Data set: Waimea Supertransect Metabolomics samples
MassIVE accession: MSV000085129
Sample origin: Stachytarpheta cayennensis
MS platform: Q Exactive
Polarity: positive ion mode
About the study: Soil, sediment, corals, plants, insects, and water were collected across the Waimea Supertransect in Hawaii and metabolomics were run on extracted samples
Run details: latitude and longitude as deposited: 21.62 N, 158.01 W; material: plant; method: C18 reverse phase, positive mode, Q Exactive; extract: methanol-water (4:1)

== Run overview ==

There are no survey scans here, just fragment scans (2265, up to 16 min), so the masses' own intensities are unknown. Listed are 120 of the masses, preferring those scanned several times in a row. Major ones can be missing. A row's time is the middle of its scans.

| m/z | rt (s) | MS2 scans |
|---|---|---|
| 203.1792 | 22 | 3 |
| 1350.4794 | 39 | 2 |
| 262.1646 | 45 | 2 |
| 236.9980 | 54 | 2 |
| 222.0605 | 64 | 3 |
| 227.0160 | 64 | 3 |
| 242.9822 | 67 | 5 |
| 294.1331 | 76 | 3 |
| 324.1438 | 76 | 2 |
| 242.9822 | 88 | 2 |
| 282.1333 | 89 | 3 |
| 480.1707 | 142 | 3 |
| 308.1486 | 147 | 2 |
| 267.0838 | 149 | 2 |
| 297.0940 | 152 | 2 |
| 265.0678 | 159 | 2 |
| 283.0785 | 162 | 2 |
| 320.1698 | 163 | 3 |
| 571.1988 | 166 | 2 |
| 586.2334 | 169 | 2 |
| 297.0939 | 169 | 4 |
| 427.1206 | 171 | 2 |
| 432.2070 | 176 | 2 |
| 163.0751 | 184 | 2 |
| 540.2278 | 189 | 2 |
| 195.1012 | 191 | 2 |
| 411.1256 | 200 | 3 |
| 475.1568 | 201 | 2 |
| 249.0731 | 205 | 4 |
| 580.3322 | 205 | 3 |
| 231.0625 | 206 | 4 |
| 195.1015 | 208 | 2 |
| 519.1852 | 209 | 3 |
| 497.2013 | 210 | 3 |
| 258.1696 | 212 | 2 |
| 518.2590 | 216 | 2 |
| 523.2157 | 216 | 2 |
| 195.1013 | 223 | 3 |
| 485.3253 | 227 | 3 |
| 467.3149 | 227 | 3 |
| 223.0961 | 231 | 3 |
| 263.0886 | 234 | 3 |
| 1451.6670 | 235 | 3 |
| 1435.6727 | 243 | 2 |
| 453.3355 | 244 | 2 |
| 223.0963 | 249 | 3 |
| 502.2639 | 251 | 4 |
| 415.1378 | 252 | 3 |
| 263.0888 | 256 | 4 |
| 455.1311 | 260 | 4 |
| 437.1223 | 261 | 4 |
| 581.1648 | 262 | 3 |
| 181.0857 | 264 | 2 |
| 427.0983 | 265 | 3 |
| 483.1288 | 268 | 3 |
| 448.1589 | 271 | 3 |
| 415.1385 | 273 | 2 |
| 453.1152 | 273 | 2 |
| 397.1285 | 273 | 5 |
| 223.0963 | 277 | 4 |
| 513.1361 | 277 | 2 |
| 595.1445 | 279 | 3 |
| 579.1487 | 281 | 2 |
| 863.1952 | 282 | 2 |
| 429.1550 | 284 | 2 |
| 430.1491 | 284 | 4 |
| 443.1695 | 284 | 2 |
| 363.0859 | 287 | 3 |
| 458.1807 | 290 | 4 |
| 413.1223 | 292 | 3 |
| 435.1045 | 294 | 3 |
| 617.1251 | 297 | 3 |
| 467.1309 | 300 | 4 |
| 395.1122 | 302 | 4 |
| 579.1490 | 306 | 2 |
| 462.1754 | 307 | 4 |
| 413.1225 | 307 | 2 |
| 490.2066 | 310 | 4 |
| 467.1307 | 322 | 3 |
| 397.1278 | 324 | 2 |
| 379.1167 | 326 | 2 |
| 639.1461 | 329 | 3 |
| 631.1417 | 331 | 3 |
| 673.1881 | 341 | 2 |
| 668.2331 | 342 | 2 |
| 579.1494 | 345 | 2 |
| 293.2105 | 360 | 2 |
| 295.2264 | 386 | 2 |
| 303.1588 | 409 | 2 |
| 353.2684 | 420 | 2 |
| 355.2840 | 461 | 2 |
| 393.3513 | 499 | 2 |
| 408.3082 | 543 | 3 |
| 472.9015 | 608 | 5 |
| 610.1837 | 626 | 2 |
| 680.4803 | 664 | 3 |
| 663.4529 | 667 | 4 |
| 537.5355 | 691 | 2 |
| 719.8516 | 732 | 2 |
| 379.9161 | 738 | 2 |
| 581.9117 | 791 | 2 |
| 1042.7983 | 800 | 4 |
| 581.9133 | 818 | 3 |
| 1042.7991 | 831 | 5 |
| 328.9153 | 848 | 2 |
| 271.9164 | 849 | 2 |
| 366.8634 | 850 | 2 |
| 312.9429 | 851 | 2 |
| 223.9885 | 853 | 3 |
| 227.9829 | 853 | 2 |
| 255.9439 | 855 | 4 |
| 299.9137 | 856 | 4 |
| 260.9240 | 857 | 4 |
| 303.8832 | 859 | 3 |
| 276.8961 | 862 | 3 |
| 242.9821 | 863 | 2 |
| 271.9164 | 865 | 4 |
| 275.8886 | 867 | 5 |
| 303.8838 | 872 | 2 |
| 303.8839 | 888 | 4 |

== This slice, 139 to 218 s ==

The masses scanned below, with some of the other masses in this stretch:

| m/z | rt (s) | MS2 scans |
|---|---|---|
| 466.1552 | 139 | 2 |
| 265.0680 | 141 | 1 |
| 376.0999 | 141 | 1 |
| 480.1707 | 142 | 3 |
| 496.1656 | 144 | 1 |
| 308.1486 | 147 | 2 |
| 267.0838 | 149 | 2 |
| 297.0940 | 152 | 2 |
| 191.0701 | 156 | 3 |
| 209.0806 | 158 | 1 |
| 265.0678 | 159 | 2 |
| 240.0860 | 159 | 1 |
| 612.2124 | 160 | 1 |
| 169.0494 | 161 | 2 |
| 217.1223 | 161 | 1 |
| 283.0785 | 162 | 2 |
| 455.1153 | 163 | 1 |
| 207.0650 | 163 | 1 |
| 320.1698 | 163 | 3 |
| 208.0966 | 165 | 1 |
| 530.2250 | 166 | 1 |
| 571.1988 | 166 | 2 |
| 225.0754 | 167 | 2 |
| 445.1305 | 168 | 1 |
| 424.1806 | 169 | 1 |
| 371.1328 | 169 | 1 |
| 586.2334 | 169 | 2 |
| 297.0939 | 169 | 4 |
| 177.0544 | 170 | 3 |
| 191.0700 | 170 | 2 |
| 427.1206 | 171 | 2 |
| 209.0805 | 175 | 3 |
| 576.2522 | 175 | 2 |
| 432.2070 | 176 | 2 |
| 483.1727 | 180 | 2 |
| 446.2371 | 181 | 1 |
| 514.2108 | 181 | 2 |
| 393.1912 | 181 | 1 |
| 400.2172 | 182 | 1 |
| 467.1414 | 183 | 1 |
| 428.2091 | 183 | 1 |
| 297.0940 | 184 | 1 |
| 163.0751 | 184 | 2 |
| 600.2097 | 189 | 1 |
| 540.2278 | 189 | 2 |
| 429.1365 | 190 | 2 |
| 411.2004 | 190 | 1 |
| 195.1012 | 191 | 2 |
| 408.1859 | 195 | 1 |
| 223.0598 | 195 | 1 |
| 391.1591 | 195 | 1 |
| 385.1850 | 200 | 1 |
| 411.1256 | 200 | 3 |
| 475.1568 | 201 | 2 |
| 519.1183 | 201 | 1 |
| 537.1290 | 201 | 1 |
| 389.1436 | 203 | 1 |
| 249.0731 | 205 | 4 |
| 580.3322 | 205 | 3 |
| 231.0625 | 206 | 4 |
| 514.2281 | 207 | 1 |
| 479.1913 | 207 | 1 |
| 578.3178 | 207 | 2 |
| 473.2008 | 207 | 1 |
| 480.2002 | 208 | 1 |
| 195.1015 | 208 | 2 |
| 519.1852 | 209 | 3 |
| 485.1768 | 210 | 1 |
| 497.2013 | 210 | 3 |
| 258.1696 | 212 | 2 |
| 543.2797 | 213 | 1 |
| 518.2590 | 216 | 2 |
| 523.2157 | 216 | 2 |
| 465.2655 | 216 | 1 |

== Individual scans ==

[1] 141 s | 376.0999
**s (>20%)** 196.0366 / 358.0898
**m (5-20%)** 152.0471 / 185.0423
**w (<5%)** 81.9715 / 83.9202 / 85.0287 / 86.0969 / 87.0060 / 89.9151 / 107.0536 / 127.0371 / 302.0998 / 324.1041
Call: Tentative composition C16H19NNaO8+. Estimated probability 0.60.
Fragment ions:
  152.0471 C9H7NNa+
  185.0423 C6H10NaO5+
  196.0366 C10H7NNaO2+
  302.0998 C14H17NNaO5+ (C2H2O3 lost)
  358.0898 C16H17NNaO7+ (H2O lost)
Possible structures for C16H19NO8 [M+Na]+ (probability):
  O=C(O)C(O)c1cn(C2OC(CO)C(O)C(O)C2O)c2ccccc12 (in silico) (0.16)
  something else (0.84)

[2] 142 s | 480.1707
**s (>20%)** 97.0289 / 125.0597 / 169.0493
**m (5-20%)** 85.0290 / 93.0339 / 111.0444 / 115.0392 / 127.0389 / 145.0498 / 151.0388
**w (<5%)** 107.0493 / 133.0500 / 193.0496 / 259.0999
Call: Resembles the [M+NH4]+ spectrum of Primeverin (COC(=O)c1ccc(OC)cc1OC1OC(COC2OCC(O)C(O)C2O)C(O)C(O)C1O, m/z 494.1868); the precursor differs by -CH2. Ion C19H30NO13+, neutral C19H26O13. The formula is firmer than the structure.
Fragment ions:
  85.0290 C4H5O2+
  93.0339 C6H5O+
  97.0289 C5H5O2+
  107.0493 C7H7O+
  111.0444 C6H7O2+
  115.0392 C5H7O3+
  125.0597 C7H9O2+
  127.0389 C6H7O3+
  133.0500 C5H9O4+
  145.0498 C6H9O4+
  151.0388 C8H7O3+
  169.0493 C8H9O4+
  193.0496 C10H9O4+

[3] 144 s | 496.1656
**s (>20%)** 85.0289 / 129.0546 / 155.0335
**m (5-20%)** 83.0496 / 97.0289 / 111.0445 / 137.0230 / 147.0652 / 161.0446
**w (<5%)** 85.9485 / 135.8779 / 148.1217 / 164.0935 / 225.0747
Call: Ion C19H30NO14+, likely [M+NH4]+ of C19H26O14; structure open. Estimated probability 0.99.
Fragment ions:
  83.0496 C5H7O+
  85.0289 C4H5O2+
  97.0289 C5H5O2+
  111.0445 C6H7O2+
  129.0546 C6H9O3+
  137.0230 C7H5O3+
  147.0652 C6H11O4+
  155.0335 C7H7O4+
  161.0446 C6H9O5+

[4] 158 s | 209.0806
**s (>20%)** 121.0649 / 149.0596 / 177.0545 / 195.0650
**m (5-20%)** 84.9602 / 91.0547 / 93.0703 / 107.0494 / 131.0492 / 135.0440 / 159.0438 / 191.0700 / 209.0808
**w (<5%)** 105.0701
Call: Ion formula C11H13O4+; adduct and structure open. Estimated probability 1.00.
Fragment ions:
  91.0547 C7H7+
  93.0703 C7H9+
  107.0494 C7H7O+
  121.0649 C8H9O+ (C3H4O3 lost)
  131.0492 C9H7O+ (C2H6O3 lost)
  135.0440 C8H7O2+ (C3H6O2 lost)
  149.0596 C9H9O2+ (C2H4O2 lost)
  159.0438 C10H7O2+
  177.0545 C10H9O3+ (CH4O lost)
  191.0700 C11H11O3+ (H2O lost)
  195.0650 C10H11O4+ (CH2 lost)
  209.0808 precursor

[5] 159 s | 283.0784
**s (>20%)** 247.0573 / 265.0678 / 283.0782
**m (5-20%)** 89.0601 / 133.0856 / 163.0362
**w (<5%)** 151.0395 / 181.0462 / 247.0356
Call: Ion C11H16NaO7+, likely [M+Na]+ of C11H16O7; structure open. Estimated probability 0.98. Likely class: Prenol lipids.
Fragment ions:
  89.0601 C4H9O2+
  133.0856 C6H13O3+
  163.0362 C7H8NaO3+
  265.0678 C11H14NaO6+ (H2O lost)
  283.0782 precursor

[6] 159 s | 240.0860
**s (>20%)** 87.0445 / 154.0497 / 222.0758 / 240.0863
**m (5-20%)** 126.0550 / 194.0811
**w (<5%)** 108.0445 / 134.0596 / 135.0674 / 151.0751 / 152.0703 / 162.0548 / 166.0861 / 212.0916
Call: Ion C11H14NO5+, likely [M+H]+ of C11H13NO5; structure open. Estimated probability 0.86.
Fragment ions:
  87.0445 C4H7O2+
  108.0445 C6H6NO+
  126.0550 C6H8NO2+
  134.0596 C8H8NO+
  151.0751 C9H11O2+ (C2H3NO3 lost)
  152.0703 C8H10NO2+ (C3H4O3 lost)
  154.0497 C7H8NO3+ (C4H6O2 lost)
  162.0548 C9H8NO2+ (C2H6O3 lost)
  166.0861 C9H12NO2+ (C2H2O3 lost)
  194.0811 C10H12NO3+ (CH2O2 lost)
  212.0916 C10H14NO4+ (CO lost)
  222.0758 C11H12NO4+ (H2O lost)
  240.0863 precursor

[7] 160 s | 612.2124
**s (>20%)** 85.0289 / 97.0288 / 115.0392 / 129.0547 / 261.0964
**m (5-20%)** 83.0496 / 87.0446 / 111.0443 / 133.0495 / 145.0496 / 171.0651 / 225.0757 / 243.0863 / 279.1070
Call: Ion formula C24H38NO17+; adduct and structure open. Estimated probability 1.00. Likely class: Organooxygen compounds.
Fragment ions:
  83.0496 C5H7O+
  85.0289 C4H5O2+
  87.0446 C4H7O2+
  97.0288 C5H5O2+
  111.0443 C6H7O2+
  115.0392 C5H7O3+
  129.0547 C6H9O3+
  133.0495 C5H9O4+
  145.0496 C6H9O4+
  171.0651 C8H11O4+
  225.0757 C11H13O5+
  243.0863 C11H15O6+
  261.0964 C11H17O7+
  279.1070 C11H19O8+

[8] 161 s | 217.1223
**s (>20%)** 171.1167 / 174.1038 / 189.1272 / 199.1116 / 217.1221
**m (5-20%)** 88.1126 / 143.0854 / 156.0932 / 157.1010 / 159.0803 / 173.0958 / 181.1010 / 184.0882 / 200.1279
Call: Ion formula C14H17O2+; adduct and structure open. Estimated probability 1.00.
Fragment ions:
  143.0854 C11H11+ (C3H6O2 lost)
  156.0932 C12H12+•
  157.1010 C12H13+ (C2H4O2 lost)
  159.0803 C11H11O+ (C3H6O lost)
  171.1167 C13H15+ (CH2O2 lost)
  173.0958 C12H13O+ (C2H4O lost)
  174.1038 C12H14O+•
  181.1010 C14H13+ (2 H2O lost)
  184.0882 C13H12O+•
  189.1272 C13H17O+ (CO lost)
  199.1116 C14H15O+ (H2O lost)
  217.1221 precursor

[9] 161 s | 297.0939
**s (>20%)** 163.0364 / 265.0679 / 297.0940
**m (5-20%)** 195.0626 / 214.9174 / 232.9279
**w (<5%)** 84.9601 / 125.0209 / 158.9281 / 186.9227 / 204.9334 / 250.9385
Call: Ion C12H18NaO7+, likely [M+Na]+ of C12H18O7; structure open. Estimated probability 0.99.
Fragment ions:
  163.0364 C7H8NaO3+
  195.0626 C8H12NaO4+
  265.0679 C11H14NaO6+ (CH4O lost)
  297.0940 precursor

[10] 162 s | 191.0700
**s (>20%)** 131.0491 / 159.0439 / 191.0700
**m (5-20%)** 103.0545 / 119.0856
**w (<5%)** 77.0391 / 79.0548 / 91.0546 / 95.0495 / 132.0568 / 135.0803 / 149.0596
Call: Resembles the [M+H-H2O]+ spectrum of Sinapyl alcohol (COc1cc(C=CCO)cc(OC)c1O, m/z 193.0859); the precursor differs by -H2. Ion formula C11H11O3+. The link is tentative.
Fragment ions:
  77.0391 C6H5+
  79.0548 C6H7+
  91.0546 C7H7+
  95.0495 C6H7O+ (C5H4O2 lost)
  103.0545 C8H7+ (C3H4O3 lost)
  119.0856 C9H11+ (C2O3 lost)
  131.0491 C9H7O+ (C2H4O2 lost)
  135.0803 C9H11O+ (C2O2 lost)
  149.0596 C9H9O2+ (C2H2O lost)
  159.0439 C10H7O2+ (CH4O lost)
  191.0700 precursor

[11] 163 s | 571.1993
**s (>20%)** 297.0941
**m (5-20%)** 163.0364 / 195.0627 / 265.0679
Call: Appears at about the same time as scan 9, and together they fit one molecule, C12H18O7, as [M+Na]+ there and [2M+Na]+ here. That would make the ion C24H36NaO14+.
Fragment ions:
  163.0364 C7H8NaO3+
  195.0627 C8H12NaO4+
  265.0679 C11H14NaO6+
  297.0941 C12H18NaO7+

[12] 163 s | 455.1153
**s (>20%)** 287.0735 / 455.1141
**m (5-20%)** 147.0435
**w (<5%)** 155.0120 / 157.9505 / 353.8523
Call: Ion formula C18H24NaO12+; adduct and structure open. Estimated probability 0.95.
Fragment ions:
  147.0435 C9H7O2+
  287.0735 C10H16NaO8+
  455.1141 precursor
Possible structures for C18H24O12 [M+Na]+ (probability):
  COC(=O)c1cc(OC2OCC(O)C(OC3OCC(O)(CO)C3O)C2O)ccc1O (0.24)
  something else (0.76)

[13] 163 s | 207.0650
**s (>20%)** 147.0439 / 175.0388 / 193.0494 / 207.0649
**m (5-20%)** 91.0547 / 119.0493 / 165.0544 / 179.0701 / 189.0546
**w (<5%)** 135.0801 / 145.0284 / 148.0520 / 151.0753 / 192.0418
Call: Ion formula C11H11O4+; adduct and structure open. Estimated probability 1.00.
Fragment ions:
  91.0547 C7H7+
  119.0493 C8H7O+ (C3H4O3 lost)
  135.0801 C9H11O+ (C2O3 lost)
  145.0284 C9H5O2+ (C2H6O2 lost)
  147.0439 C9H7O2+ (C2H4O2 lost)
  151.0753 C9H11O2+ (C2O2 lost)
  165.0544 C9H9O3+ (C2H2O lost)
  175.0388 C10H7O3+ (CH4O lost)
  179.0701 C10H11O3+ (CO lost)
  189.0546 C11H9O3+ (H2O lost)
  193.0494 C10H9O4+ (CH2 lost)
  207.0649 precursor

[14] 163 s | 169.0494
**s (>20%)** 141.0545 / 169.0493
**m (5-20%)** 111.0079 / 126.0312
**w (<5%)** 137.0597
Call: Ion C8H9O4+, likely [M+H]+ of C8H8O4; structure open. Estimated probability 0.81.
Fragment ions:
  111.0079 C5H3O3+ (C3H6O lost)
  126.0312 C6H6O3+•
  141.0545 C7H9O3+ (CO lost)
  169.0493 precursor

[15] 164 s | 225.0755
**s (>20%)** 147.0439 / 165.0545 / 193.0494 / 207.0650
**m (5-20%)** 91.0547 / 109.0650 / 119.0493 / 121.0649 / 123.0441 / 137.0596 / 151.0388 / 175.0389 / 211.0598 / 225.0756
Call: Ion formula C11H13O5+; adduct and structure open. Estimated probability 1.00.
Fragment ions:
  91.0547 C7H7+
  109.0650 C7H9O+
  119.0493 C8H7O+
  121.0649 C8H9O+
  123.0441 C7H7O2+
  137.0596 C8H9O2+ (C3H4O3 lost)
  147.0439 C9H7O2+ (C2H6O3 lost)
  151.0388 C8H7O3+ (C3H6O2 lost)
  165.0545 C9H9O3+ (C2H4O2 lost)
  175.0389 C10H7O3+
  193.0494 C10H9O4+ (CH4O lost)
  207.0650 C11H11O4+ (H2O lost)
  211.0598 C10H11O5+ (CH2 lost)
  225.0756 precursor

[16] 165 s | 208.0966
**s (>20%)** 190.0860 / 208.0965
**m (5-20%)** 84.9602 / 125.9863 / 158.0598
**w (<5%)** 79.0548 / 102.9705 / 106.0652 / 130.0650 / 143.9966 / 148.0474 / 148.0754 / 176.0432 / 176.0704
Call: Ion formula C11H14NO3+; adduct and structure open. Estimated probability 1.00.
Fragment ions:
  106.0652 C7H8N+
  130.0650 C9H8N+ (C2H6O3 lost)
  158.0598 C10H8NO+
  176.0704 C10H10NO2+ (CH4O lost)
  190.0860 C11H12NO2+ (H2O lost)
  208.0965 precursor

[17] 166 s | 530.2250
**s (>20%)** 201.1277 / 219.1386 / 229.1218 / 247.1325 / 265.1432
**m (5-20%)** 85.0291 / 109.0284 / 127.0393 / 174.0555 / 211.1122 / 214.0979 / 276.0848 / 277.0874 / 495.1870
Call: Ion C24H36NO12+, likely [M+NH4]+ of C24H32O12; structure open. Estimated probability 0.99.
Fragment ions:
  85.0291 C4H5O2+
  109.0284 C6H5O2+
  127.0393 C6H7O3+
  174.0555 C10H8NO2+
  201.1277 C14H17O+
  211.1122 C15H15O+
  219.1386 C14H19O2+
  229.1218 C15H17O2+
  247.1325 C15H19O3+
  265.1432 C15H21O4+
  495.1870 C24H31O11+ (H2O + NH3 lost)

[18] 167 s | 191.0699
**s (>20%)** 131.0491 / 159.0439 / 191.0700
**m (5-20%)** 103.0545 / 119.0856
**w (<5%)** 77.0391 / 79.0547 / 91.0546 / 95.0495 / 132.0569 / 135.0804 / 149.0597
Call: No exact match. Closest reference: Sinapyl alcohol, COc1cc(C=CCO)cc(OC)c1O ([M+H-H2O]+ 193.0859), shifted by -2.0157 (-H2). That gives C11H11O3+. The scaffold is a hypothesis.
Fragment ions:
  77.0391 C6H5+
  79.0547 C6H7+
  91.0546 C7H7+
  95.0495 C6H7O+ (C5H4O2 lost)
  103.0545 C8H7+ (C3H4O3 lost)
  119.0856 C9H11+ (C2O3 lost)
  131.0491 C9H7O+ (C2H4O2 lost)
  135.0804 C9H11O+ (C2O2 lost)
  149.0597 C9H9O2+ (C2H2O lost)
  159.0439 C10H7O2+ (CH4O lost)
  191.0700 precursor

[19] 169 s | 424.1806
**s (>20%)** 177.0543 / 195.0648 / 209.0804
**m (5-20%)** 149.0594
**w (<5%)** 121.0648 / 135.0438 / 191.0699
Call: Ion C17H30NO11+, likely [M+NH4]+ of C17H26O11; structure open. Estimated probability 0.99. Likely class: Prenol lipids.
Fragment ions:
  149.0594 C9H9O2+
  177.0543 C10H9O3+
  195.0648 C10H11O4+
  209.0804 C11H13O4+
Possible structures for C17H26O11 [M+NH4]+ (probability):
  Ipolamiide, COC(=O)C1=COC(OC2OC(CO)C(O)C(O)C2O)C2C(C)(O)CCC12O (0.29)
  5,9-epi-penstemoside, COC(=O)C1=COC(OC2OC(CO)C(O)C(O)C2O)C2C(C)CC(O)C12O (0.06)
  Shanzhiside methyl ester, COC(=O)C1=COC(OC2OC(CO)C(O)C(O)C2O)C2C1C(O)CC2(C)O (0.06)
  something else (0.59)

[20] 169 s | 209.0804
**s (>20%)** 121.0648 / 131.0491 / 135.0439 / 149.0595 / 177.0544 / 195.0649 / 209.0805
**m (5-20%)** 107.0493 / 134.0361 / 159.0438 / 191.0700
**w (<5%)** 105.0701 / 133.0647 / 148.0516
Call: Ion formula C11H13O4+; adduct and structure open. May be an in-source fragment. Estimated probability 1.00.
Fragment ions:
  107.0493 C7H7O+
  121.0648 C8H9O+ (C3H4O3 lost)
  131.0491 C9H7O+ (C2H6O3 lost)
  133.0647 C9H9O+ (C2H4O3 lost)
  135.0439 C8H7O2+ (C3H6O2 lost)
  149.0595 C9H9O2+ (C2H4O2 lost)
  159.0438 C10H7O2+
  177.0544 C10H9O3+ (CH4O lost)
  191.0700 C11H11O3+ (H2O lost)
  195.0649 C10H11O4+ (CH2 lost)
  209.0805 precursor

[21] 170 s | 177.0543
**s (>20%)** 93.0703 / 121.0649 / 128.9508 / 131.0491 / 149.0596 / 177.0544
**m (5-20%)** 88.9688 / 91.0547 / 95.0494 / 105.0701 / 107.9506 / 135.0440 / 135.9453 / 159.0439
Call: Tentative composition C10H9O3+. Estimated probability 0.72.
Fragment ions:
  91.0547 C7H7+ (C3H2O3 lost)
  93.0703 C7H9+ (C3O3 lost)
  95.0494 C6H7O+ (C4H2O2 lost)
  105.0701 C8H9+ (C2O3 lost)
  121.0649 C8H9O+ (C2O2 lost)
  131.0491 C9H7O+ (CH2O2 lost)
  135.0440 C8H7O2+ (C2H2O lost)
  149.0596 C9H9O2+ (CO lost)
  159.0439 C10H7O2+ (H2O lost)
  177.0544 precursor

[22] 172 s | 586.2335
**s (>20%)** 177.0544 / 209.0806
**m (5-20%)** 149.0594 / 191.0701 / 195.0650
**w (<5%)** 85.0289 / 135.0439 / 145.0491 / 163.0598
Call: Ion C23H40NO16+, likely [M+NH4]+ of C23H36O16; structure open. Estimated probability 0.99. Likely class: Prenol lipids.
Fragment ions:
  149.0594 C9H9O2+
  163.0598 C6H11O5+
  177.0544 C10H9O3+
  191.0701 C11H11O3+
  195.0650 C10H11O4+
  209.0806 C11H13O4+
Possible structures for C23H36O16 [M+NH4]+ (probability):
  COC(=O)C1=COC(OC2OC(COC3OC(CO)C(O)C(O)C3O)C(O)C(O)C2O)C2C(C)(O)CCC12O (0.12)
  COC(=O)C1=COC(OC2OC(COC3OC(CO)C(O)C(O)C3O)C(O)C(O)C2O)C2C(C)C(O)CC12O (0.06)
  something else (0.82)

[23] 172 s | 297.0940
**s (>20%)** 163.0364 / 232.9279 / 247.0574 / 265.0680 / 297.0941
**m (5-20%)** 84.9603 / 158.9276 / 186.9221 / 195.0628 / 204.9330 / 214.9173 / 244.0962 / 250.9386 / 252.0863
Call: Ion formula C12H18NaO7+; adduct and structure open. This ion alone may not settle the call. Estimated probability 0.92.
Fragment ions:
  163.0364 C7H8NaO3+
  195.0628 C8H12NaO4+
  265.0680 C11H14NaO6+ (CH4O lost)
  297.0941 precursor

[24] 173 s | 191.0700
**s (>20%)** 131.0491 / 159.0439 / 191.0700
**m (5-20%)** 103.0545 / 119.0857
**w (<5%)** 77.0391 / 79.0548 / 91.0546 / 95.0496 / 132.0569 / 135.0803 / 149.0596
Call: Level 3: related to the [M+H-H2O]+ ion of Sinapyl alcohol, COc1cc(C=CCO)cc(OC)c1O, with -H2 (-2.0157 Da). Ion formula C11H11O3+. The scaffold is a hypothesis.
Fragment ions:
  77.0391 C6H5+
  79.0548 C6H7+
  91.0546 C7H7+
  95.0496 C6H7O+ (C5H4O2 lost)
  103.0545 C8H7+ (C3H4O3 lost)
  119.0857 C9H11+ (C2O3 lost)
  131.0491 C9H7O+ (C2H4O2 lost)
  135.0803 C9H11O+ (C2O2 lost)
  149.0596 C9H9O2+ (C2H2O lost)
  159.0439 C10H7O2+ (CH4O lost)
  191.0700 precursor

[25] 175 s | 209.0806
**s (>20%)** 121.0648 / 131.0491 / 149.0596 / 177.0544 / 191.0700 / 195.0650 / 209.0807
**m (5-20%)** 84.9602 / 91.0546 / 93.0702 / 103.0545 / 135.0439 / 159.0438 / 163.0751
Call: Ion formula C11H13O4+; adduct and structure open. May be an in-source fragment. Estimated probability 1.00.
Fragment ions:
  91.0546 C7H7+
  93.0702 C7H9+
  103.0545 C8H7+
  121.0648 C8H9O+ (C3H4O3 lost)
  131.0491 C9H7O+ (C2H6O3 lost)
  135.0439 C8H7O2+ (C3H6O2 lost)
  149.0596 C9H9O2+ (C2H4O2 lost)
  159.0438 C10H7O2+
  163.0751 C10H11O2+ (CH2O2 lost)
  177.0544 C10H9O3+ (CH4O lost)
  191.0700 C11H11O3+ (H2O lost)
  195.0650 C10H11O4+ (CH2 lost)
  209.0807 precursor

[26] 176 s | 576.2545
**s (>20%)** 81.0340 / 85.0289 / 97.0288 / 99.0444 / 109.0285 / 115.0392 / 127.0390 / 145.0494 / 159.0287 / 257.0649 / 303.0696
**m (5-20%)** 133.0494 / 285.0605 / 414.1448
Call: Candidate ion formulas, none certain: C28H38N3O10+, score 0.29. Low-mass fragments fit 159.0287 C6H7O5+, 133.0494 C5H9O4+, 127.0390 C6H7O3+, 115.0392 C5H7O3+, 109.0285 C6H5O2+, 99.0444 C5H7O2+, 97.0288 C5H5O2+, 85.0289 C4H5O2+, 81.0340 C5H5O+.

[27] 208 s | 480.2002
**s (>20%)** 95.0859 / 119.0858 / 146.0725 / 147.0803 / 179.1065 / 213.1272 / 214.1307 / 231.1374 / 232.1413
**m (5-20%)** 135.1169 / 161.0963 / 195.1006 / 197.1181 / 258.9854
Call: Low-mass fragments fit 135.1169 C10H15+, 119.0858 C9H11+, 95.0859 C7H11+.

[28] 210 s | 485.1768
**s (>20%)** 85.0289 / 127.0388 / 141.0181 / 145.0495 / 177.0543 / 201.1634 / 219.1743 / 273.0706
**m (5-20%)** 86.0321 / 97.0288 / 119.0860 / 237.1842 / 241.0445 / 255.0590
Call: Low-mass fragments fit 145.0495 C6H9O4+, 127.0388 C6H7O3+, 119.0860 C9H11+, 97.0288 C5H5O2+, 85.0289 C4H5O2+.

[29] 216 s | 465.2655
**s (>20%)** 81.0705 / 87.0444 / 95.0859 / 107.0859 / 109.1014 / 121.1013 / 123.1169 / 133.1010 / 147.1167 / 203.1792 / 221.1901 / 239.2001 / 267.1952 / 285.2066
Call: Low-mass fragments fit 147.1167 C11H15+, 133.1010 C10H13+, 123.1169 C9H15+, 121.1013 C9H13+, 109.1014 C8H13+, 107.0859 C8H11+, 95.0859 C7H11+, 87.0444 C4H7O2+, 81.0705 C6H9+.

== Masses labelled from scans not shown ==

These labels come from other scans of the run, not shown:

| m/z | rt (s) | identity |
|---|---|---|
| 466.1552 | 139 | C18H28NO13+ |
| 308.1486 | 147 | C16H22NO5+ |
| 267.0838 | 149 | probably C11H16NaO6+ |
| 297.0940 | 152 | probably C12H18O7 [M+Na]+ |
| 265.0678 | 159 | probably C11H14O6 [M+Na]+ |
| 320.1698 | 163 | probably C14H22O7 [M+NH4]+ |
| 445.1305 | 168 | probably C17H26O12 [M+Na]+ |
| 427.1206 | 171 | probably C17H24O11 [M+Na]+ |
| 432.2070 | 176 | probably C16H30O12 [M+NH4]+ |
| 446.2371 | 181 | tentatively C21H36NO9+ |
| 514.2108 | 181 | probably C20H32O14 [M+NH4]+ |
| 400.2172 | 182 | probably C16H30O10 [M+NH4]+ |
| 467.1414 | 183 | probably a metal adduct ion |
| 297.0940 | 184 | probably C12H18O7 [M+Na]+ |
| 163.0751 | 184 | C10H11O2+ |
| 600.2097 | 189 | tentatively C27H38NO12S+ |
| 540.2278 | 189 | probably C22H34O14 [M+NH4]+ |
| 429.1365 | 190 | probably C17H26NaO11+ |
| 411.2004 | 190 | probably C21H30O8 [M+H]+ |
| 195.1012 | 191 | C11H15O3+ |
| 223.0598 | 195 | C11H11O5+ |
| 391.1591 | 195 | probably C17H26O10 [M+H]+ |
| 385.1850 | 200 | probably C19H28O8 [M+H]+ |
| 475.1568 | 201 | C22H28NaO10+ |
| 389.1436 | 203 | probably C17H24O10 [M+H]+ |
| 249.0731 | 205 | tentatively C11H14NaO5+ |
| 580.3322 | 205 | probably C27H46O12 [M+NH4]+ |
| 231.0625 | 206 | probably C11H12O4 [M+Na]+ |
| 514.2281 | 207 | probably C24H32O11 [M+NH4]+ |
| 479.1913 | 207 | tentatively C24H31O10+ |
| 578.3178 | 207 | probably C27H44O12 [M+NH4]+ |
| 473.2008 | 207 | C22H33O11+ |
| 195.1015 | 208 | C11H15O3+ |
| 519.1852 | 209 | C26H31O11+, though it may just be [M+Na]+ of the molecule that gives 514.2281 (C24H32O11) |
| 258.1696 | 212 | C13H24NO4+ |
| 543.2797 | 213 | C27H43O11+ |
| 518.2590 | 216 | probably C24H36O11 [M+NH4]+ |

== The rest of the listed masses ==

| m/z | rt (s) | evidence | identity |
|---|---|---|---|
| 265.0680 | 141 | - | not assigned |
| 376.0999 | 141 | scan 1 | tentatively C16H19NNaO8+ |
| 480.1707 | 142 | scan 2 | probably C19H26O13 [M+NH4]+ |
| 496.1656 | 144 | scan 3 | probably C19H26O14 [M+NH4]+ |
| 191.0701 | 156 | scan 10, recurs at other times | C11H11O3+ (perhaps background, or a peak's tail) |
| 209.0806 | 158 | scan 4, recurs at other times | C11H13O4+ (perhaps background, or a peak's tail) |
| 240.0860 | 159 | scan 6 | probably C11H13NO5 [M+H]+ |
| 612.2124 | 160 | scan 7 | C24H38NO17+ |
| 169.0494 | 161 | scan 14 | probably C8H8O4 [M+H]+ |
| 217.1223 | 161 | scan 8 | C14H17O2+ |
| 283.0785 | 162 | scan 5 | probably C11H16O7 [M+Na]+ |
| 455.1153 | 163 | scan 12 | C18H24NaO12+ |
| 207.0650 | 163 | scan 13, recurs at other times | C11H11O4+ (perhaps background, or a peak's tail) |
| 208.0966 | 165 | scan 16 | C11H14NO3+ |
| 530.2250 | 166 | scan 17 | probably C24H32O12 [M+NH4]+ |
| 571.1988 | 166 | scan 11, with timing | probably [2M+Na]+ of the molecule that gives 297.0939 (C12H18O7) |
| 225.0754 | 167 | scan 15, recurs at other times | C11H13O5+ (perhaps background, or a peak's tail) |
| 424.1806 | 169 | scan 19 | probably C17H26O11 [M+NH4]+ |
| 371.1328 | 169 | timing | probably [M+H-2H2O]+ of the molecule that gives 424.1806 (C17H26O11) |
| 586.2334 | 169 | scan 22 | probably C23H36O16 [M+NH4]+ |
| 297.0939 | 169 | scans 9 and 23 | probably C12H18O7 [M+Na]+ |
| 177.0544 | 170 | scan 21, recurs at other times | tentatively C10H9O3+ (perhaps background, or a peak's tail) |
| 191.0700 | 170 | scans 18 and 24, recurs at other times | C11H11O3+ (perhaps background, or a peak's tail) |
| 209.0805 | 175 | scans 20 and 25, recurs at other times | C11H13O4+ (perhaps background, or a peak's tail) |
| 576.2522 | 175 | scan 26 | not assigned |
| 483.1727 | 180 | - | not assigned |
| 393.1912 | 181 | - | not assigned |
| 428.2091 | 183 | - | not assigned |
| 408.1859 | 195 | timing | probably [M+NH4]+ of the molecule that gives 391.1591 (C17H26O10) |
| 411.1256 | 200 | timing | probably [M+Na]+ of the molecule that gives 389.1436 (C17H24O10) |
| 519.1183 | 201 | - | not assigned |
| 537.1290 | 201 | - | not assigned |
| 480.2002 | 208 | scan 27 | not assigned |
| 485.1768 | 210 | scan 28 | not assigned |
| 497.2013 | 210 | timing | probably [M+H]+ of the molecule that gives 514.2281 (C24H32O11) |
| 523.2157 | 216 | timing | probably [M+Na]+ of the molecule that gives 518.2590 (C24H36O11) |
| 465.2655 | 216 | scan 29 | not assigned |

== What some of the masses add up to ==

- At 169 s, 2 masses probably come from one molecule, C17H26O11: 424.1806 [M+NH4]+ and 371.1328 [M+H-2H2O]+.
- At 169 s, 2 masses probably come from one molecule, C12H18O7: 297.0939 [M+Na]+ and 571.1988 [2M+Na]+.
- At 195 s, 2 masses probably come from one molecule, C17H26O10: 391.1591 [M+H]+ and 408.1859 [M+NH4]+.
- At 203 s, 2 masses probably come from one molecule, C17H24O10: 389.1436 [M+H]+ and 411.1256 [M+Na]+.
- At 207 s, 2 masses probably come from one molecule, C24H32O11: 514.2281 [M+NH4]+ and 497.2013 [M+H]+.
- At 216 s, 2 masses probably come from one molecule, C24H36O11: 518.2590 [M+NH4]+ and 523.2157 [M+Na]+.